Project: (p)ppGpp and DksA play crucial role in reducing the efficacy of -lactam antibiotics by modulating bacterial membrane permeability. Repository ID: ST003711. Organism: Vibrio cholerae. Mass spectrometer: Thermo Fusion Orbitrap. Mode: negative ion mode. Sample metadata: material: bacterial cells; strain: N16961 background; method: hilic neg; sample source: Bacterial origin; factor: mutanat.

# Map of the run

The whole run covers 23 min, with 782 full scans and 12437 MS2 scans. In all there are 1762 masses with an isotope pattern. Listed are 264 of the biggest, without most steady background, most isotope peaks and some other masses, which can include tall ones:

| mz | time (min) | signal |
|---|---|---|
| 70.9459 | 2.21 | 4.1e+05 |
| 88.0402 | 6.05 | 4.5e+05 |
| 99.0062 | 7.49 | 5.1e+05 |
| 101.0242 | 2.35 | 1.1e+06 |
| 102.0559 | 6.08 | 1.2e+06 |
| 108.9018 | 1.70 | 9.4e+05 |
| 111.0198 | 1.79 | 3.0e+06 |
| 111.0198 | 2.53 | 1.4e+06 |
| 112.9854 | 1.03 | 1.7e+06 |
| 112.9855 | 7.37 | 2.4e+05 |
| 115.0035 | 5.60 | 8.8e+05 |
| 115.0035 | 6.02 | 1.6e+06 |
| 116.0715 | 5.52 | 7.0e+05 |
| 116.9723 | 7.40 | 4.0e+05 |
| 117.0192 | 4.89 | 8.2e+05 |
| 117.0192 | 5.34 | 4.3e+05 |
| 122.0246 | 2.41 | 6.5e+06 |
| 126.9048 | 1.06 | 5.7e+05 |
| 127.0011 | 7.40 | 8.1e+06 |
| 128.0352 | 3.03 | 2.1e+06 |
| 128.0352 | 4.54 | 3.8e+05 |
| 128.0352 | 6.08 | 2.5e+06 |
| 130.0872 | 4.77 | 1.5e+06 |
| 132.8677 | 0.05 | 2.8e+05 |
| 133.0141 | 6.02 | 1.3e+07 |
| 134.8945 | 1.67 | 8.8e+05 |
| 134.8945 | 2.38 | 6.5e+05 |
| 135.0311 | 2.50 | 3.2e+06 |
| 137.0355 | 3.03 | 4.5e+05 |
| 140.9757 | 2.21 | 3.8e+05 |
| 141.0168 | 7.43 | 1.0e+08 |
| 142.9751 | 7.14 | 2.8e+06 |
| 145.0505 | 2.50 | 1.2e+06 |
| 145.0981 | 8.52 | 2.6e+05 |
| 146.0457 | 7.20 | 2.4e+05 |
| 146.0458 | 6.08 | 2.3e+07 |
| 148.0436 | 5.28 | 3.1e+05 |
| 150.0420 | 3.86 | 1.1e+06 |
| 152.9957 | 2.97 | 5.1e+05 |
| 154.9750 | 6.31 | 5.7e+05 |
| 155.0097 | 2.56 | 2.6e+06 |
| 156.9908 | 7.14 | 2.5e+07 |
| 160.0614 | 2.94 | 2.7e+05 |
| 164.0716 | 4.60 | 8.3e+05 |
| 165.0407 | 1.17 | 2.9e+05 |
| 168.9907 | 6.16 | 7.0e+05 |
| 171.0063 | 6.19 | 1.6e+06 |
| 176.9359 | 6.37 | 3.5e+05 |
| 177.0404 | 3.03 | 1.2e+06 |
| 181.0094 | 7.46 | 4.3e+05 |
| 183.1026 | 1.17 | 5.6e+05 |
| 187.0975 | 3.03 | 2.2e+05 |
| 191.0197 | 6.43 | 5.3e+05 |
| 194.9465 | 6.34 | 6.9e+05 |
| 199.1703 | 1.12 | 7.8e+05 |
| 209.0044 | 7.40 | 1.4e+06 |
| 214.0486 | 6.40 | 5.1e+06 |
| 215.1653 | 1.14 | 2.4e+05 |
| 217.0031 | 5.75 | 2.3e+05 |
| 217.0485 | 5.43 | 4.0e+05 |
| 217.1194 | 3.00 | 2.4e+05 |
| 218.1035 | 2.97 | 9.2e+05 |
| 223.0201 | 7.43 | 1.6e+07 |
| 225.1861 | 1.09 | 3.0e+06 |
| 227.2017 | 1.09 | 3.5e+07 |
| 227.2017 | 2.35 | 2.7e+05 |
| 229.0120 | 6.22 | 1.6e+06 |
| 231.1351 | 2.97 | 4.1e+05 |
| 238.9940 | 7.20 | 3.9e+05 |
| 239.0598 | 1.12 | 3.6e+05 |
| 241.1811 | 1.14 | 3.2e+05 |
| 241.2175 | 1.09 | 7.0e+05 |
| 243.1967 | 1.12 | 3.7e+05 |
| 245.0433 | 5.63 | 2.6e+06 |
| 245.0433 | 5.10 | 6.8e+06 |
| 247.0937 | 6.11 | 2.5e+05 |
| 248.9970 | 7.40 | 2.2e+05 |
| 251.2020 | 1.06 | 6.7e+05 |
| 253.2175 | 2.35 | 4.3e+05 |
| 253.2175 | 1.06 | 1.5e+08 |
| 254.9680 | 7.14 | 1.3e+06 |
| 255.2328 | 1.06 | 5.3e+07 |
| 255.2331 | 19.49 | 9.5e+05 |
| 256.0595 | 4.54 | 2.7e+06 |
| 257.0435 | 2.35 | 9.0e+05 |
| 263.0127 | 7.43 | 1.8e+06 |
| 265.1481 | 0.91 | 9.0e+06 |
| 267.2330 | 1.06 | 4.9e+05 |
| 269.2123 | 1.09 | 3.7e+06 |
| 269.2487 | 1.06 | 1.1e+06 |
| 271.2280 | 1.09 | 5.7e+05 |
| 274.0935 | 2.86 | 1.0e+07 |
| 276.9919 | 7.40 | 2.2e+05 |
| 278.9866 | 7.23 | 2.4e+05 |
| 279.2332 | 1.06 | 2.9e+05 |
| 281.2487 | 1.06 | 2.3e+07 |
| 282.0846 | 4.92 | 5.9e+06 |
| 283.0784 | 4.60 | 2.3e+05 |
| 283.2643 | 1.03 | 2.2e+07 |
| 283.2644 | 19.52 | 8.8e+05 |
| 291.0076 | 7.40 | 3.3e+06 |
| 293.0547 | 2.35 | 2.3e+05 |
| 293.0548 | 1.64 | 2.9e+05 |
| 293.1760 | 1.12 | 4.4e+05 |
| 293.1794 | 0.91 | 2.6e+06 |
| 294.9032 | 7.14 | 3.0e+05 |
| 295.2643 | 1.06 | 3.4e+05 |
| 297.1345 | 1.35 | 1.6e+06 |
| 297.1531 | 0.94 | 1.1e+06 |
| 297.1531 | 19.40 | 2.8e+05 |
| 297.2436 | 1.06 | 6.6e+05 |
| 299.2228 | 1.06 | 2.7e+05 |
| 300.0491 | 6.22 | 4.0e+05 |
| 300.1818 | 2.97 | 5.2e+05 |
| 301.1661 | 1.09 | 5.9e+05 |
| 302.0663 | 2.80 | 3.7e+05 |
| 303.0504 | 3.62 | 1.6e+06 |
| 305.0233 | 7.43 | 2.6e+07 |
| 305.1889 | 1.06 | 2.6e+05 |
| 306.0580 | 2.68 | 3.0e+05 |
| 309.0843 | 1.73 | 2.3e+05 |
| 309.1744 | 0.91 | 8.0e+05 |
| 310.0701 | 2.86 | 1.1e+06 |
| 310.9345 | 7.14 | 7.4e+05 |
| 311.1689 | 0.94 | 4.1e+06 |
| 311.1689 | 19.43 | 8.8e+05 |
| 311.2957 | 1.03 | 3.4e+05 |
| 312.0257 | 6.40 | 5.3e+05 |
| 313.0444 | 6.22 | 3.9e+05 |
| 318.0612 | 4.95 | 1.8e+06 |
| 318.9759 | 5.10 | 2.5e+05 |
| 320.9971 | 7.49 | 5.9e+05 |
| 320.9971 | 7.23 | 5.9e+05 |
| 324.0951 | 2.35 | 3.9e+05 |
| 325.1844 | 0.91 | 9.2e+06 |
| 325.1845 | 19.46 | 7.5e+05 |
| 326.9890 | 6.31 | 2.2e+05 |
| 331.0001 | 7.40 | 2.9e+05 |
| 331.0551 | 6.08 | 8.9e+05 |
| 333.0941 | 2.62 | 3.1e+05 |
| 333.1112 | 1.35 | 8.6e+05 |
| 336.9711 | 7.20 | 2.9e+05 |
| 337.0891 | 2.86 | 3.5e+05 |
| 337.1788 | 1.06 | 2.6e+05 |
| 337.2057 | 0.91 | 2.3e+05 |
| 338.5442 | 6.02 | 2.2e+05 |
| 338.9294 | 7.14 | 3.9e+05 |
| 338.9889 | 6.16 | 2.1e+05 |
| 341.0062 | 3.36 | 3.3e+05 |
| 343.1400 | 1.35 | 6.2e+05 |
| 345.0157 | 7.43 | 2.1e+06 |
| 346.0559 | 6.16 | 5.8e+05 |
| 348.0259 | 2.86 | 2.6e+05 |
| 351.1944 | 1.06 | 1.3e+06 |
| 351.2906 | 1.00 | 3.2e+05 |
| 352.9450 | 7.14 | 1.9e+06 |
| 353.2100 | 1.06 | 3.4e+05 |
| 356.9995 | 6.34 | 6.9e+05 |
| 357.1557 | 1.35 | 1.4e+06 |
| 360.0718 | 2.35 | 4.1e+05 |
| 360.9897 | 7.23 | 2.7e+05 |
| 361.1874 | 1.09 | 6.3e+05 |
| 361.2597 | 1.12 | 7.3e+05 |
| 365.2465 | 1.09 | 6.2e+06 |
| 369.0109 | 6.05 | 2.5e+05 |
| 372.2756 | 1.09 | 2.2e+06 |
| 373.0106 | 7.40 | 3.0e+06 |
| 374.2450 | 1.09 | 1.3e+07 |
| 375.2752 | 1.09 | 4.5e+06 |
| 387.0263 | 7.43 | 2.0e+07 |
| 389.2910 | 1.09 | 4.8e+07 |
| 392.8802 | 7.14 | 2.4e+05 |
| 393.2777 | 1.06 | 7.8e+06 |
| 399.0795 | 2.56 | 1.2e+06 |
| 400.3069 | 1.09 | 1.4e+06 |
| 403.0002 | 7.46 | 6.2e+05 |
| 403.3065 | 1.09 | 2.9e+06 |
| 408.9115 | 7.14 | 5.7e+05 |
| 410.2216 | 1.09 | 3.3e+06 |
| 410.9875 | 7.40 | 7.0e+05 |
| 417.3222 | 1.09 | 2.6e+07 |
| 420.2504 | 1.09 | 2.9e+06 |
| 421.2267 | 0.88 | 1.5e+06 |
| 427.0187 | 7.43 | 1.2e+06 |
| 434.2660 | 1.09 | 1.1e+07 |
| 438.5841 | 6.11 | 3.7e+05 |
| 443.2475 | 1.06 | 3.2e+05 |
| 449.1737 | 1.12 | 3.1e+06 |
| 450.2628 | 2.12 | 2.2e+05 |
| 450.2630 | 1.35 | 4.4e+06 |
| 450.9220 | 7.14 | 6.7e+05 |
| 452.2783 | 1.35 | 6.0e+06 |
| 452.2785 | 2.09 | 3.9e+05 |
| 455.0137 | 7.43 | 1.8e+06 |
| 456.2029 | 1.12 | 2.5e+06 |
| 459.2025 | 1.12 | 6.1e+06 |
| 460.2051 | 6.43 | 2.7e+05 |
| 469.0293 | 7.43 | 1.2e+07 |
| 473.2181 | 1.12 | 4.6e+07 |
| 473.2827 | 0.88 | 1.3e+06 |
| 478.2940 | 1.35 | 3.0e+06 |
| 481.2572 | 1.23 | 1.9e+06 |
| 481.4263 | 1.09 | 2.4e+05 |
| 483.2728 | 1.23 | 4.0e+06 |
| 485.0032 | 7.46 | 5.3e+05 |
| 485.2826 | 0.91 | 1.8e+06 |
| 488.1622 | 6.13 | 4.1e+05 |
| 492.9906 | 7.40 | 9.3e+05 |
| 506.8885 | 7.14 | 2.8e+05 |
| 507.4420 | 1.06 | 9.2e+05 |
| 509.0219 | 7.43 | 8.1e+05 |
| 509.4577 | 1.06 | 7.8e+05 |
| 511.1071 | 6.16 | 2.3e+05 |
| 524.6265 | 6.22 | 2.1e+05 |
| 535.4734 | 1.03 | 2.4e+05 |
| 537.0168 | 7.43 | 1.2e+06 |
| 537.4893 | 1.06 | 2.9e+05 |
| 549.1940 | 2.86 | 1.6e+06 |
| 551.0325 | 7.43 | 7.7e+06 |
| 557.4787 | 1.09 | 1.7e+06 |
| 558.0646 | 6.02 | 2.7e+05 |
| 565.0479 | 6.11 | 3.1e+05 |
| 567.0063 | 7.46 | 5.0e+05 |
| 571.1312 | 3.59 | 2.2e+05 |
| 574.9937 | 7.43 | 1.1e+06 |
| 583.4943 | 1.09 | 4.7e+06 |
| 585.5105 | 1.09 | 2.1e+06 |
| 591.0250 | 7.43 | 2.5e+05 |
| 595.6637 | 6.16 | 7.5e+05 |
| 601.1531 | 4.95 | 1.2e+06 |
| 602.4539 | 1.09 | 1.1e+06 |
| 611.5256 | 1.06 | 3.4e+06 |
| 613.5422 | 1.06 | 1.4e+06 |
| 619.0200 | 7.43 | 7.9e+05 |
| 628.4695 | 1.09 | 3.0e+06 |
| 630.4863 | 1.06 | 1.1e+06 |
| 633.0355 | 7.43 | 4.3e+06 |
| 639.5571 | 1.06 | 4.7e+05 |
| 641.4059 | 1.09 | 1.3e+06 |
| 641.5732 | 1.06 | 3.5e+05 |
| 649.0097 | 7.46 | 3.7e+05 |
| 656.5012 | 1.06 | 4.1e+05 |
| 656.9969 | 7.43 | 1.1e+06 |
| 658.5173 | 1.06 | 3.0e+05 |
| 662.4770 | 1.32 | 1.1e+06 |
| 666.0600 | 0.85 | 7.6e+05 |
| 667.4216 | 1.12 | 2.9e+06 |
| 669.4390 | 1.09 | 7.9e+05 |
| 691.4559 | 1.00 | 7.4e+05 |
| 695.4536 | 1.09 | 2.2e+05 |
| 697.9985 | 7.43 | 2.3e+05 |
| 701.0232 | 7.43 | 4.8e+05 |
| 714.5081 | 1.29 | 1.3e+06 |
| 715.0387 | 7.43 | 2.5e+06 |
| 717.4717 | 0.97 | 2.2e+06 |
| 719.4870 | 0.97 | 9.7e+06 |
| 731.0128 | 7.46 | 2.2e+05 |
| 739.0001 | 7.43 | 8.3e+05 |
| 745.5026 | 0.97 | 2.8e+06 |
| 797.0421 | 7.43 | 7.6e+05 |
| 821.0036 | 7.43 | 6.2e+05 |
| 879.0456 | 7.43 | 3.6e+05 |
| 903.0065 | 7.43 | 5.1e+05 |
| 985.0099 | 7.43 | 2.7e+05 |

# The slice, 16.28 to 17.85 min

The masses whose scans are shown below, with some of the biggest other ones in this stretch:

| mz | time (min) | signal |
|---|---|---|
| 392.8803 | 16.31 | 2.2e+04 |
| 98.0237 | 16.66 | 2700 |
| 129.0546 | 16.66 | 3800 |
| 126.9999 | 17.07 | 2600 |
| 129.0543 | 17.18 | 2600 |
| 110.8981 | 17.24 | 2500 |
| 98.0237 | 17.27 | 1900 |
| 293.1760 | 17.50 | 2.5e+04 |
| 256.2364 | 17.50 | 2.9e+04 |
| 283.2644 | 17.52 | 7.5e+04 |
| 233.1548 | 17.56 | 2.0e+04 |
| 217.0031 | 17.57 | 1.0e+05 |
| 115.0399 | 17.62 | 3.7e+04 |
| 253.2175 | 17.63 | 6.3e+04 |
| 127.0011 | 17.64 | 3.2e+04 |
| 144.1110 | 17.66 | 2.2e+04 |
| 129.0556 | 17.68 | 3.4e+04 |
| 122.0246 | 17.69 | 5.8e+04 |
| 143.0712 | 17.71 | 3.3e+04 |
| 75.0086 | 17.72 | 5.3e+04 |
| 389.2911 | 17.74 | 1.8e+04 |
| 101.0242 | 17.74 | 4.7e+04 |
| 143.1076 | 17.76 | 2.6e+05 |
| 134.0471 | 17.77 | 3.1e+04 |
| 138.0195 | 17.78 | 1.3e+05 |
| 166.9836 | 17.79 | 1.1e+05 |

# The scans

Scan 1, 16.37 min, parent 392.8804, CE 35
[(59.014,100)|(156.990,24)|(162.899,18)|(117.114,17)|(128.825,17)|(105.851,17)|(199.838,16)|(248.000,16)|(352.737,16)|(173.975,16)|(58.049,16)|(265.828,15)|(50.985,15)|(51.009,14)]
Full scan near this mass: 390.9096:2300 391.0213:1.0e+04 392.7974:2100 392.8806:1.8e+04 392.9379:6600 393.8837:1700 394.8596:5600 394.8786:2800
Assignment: No confident match or formula.

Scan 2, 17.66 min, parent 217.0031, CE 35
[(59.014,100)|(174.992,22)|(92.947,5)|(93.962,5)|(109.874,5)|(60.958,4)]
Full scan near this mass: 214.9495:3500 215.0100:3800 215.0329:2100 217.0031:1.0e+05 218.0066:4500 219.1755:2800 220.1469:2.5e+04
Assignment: Mass differences fit C2H2O to 174.992. Formula candidates: C4H11O6P2- 0.21.

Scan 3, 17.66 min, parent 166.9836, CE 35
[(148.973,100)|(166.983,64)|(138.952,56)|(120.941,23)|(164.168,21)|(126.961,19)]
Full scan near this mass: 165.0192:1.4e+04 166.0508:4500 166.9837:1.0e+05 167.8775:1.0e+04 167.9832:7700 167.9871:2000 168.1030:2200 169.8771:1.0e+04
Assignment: Reads as inorganic or metal-containing ion.

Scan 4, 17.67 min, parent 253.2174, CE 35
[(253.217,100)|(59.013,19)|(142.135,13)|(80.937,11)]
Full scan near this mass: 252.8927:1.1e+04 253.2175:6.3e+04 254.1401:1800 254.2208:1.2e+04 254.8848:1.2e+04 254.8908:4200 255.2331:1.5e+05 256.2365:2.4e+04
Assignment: Tentative composition C16H29O2-. A better scan would help confirm this.

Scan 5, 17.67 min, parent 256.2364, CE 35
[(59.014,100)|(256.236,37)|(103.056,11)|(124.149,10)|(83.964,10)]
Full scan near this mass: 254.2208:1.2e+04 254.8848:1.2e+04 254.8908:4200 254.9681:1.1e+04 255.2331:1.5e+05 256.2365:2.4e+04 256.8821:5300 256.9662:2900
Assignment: Ion C16H31O2-, likely [M-H]- of C16H32O2; structure open. The selected precursor is its M+1 isotope peak.

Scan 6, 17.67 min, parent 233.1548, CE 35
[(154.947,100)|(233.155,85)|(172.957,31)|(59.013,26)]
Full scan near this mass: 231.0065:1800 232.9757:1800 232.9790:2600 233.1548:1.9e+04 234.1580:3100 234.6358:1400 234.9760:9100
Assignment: Tentative composition C15H21O2-. A better scan would help confirm this. Much of the strong signal is not assigned to this ion.

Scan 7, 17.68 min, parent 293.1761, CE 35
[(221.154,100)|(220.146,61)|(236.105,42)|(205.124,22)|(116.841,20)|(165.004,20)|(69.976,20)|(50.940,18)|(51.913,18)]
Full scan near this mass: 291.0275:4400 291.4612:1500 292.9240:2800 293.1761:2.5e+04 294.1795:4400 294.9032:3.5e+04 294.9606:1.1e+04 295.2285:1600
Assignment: Composition C17H25O4-; not identified further. A better scan would help confirm this.

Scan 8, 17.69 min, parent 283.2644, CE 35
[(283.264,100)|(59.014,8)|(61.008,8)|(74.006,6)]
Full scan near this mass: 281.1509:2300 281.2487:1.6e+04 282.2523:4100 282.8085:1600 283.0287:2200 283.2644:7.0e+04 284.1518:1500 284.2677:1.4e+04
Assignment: Ion C18H35O2-, likely [M-H]- of C18H36O2; structure open.

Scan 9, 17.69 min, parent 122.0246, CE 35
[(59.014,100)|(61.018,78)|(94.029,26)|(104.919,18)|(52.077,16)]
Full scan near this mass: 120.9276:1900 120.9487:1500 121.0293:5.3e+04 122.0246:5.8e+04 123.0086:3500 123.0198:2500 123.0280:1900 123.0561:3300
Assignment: Mass differences fit CO to 94.029. Composition C6H4NO2-; not identified further. A better scan would help confirm this.

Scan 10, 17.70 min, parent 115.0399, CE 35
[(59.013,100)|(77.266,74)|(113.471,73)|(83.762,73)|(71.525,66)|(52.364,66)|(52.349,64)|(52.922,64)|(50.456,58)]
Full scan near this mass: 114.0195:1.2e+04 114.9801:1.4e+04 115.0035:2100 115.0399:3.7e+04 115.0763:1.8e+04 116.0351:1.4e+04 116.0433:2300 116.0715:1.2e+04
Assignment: Composition C5H7O3-; not identified further. A better scan would help confirm this. Much of the strong signal is not assigned to this ion. The spectrum may be mixed.

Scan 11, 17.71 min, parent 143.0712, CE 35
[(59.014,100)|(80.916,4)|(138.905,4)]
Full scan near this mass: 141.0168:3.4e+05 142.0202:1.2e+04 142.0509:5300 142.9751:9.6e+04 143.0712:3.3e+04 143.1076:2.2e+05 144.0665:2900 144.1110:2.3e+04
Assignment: Ion C7H11O3-, likely [M-H]- of C7H12O3; structure open. The spectrum may be mixed.

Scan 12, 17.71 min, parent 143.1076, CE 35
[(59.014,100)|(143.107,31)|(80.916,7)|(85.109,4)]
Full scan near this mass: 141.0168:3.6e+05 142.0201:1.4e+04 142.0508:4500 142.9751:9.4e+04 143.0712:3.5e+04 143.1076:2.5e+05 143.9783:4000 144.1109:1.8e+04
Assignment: Ion C8H15O2-, likely [M-H]- of C8H16O2; structure open.
Ranked candidates for C8H16O2 [M-H]-: Hexyl acetate, CCCCCCOC(C)=O: 0.25 | other: 0.75

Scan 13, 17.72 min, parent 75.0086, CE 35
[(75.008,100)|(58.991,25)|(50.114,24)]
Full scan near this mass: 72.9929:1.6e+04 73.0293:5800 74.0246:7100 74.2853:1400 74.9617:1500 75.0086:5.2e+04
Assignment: Tentative composition C2H3O3-. A better scan would help confirm this.

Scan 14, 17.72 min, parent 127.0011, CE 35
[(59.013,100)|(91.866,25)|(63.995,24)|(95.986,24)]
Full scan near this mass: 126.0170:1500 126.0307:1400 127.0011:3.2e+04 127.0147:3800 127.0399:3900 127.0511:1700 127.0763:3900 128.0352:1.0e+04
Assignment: Tentative composition C3H4NaO4-. Another ion of the same compound would help confirm this.

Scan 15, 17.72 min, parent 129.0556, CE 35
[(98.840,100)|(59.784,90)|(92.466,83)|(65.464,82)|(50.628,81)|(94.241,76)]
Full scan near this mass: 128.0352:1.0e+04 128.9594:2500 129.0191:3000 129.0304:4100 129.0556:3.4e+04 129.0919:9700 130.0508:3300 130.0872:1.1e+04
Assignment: Composition C6H9O3-; not identified further. A better scan would help confirm this. Much of the strong signal is not assigned to this ion.

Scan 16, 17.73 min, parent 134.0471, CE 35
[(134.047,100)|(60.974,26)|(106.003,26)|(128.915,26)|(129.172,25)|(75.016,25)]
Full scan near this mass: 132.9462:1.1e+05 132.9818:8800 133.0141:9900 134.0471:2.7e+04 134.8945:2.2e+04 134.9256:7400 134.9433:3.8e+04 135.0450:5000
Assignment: Tentative composition C5H4N5-. A better scan would help confirm this. Much of the strong signal is not assigned to this ion.

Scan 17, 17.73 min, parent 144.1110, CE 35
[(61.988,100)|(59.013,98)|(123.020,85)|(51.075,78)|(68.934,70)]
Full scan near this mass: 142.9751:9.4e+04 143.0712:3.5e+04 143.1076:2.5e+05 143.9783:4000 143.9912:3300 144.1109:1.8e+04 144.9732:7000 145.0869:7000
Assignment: Tentative composition C8H15O2-. The selected precursor is its M+1 isotope peak.

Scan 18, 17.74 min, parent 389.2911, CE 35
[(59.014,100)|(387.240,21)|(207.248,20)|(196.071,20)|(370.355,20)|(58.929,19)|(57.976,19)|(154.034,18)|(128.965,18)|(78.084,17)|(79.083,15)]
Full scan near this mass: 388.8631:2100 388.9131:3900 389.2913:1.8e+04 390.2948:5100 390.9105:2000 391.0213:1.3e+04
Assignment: Composition C21H41O6-; not identified further. A better scan would help confirm this. Much of the strong signal is not assigned to this ion.

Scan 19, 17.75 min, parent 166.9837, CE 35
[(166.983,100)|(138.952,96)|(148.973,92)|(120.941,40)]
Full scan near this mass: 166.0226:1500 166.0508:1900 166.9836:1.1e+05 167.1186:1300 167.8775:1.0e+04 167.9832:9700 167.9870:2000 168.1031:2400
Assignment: Reads as inorganic or metal-containing ion. A better scan would help confirm this.

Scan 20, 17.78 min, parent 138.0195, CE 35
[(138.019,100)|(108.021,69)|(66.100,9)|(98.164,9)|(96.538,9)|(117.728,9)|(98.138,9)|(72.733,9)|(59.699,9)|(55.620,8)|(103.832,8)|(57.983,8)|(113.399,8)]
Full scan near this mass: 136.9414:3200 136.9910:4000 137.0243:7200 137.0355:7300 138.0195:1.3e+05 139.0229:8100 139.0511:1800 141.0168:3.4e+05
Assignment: Ion C6H4NO3-, likely [M-H]- of C6H5NO3; structure open.

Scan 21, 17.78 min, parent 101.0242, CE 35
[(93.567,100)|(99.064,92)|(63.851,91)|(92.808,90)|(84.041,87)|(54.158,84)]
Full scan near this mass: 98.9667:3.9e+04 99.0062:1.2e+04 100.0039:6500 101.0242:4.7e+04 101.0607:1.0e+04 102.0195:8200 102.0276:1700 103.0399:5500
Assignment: Tentative composition C4H5O3-. A better scan would help confirm this. Much of the strong signal is not assigned to this ion.

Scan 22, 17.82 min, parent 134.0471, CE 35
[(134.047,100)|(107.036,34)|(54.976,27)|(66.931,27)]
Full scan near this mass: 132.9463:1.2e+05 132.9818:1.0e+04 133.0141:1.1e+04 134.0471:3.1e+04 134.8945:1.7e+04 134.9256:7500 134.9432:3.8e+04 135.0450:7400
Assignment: Mass differences fit HCN to 107.036. Tentative composition C5H4N5-.

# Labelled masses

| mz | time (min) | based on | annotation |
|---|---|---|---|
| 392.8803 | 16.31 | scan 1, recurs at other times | no label (perhaps background, or a peak's tail) |
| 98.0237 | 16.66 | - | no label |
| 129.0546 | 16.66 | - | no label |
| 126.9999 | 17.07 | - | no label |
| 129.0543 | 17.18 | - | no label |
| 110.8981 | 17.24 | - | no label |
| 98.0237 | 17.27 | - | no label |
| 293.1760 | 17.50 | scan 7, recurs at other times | probably C17H25O4- (perhaps background, or a peak's tail) |
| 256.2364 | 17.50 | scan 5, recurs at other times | perhaps an isotope peak of C16H31O2- (perhaps background, or a peak's tail) |
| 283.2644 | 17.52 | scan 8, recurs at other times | probably C18H36O2 [M-H]- (perhaps background, or a peak's tail) |
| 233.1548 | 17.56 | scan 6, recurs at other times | tentatively C15H21O2- (the spectrum may be mixed) (perhaps background, or a peak's tail) |
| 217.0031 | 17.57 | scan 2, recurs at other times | no label (perhaps background, or a peak's tail) |
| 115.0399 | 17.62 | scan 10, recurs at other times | probably C5H7O3- (the spectrum may be mixed) (perhaps background, or a peak's tail) |
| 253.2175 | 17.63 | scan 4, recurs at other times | tentatively C16H29O2- (perhaps background, or a peak's tail) |
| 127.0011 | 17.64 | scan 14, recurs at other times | tentatively C3H4NaO4- (perhaps background, or a peak's tail) |
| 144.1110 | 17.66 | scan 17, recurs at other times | perhaps an isotope peak of C8H15O2- (perhaps background, or a peak's tail) |
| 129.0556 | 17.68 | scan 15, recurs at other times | probably C6H9O3- (the spectrum may be mixed) (perhaps background, or a peak's tail) |
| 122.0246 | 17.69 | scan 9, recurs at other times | probably C6H4NO2- (perhaps background, or a peak's tail) |
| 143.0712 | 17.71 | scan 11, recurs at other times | probably C7H12O3 [M-H]- (the spectrum may be mixed) (perhaps background, or a peak's tail) |
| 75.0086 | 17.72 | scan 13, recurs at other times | tentatively C2H3O3- (perhaps background, or a peak's tail) |
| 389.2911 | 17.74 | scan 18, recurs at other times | probably C21H41O6- (the spectrum may be mixed) (perhaps background, or a peak's tail) |
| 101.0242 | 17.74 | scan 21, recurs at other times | tentatively C4H5O3- (the spectrum may be mixed) (perhaps background, or a peak's tail) |
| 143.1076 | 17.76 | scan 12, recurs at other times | probably C8H16O2 [M-H]- (perhaps background, or a peak's tail) |
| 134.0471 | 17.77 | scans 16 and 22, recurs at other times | tentatively C5H4N5- (the spectrum may be mixed) (perhaps background, or a peak's tail) |
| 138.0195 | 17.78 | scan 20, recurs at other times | probably C6H5NO3 [M-H]- (perhaps background, or a peak's tail) |
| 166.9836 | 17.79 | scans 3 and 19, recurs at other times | probably an inorganic or metal-containing ion (perhaps background, or a peak's tail) |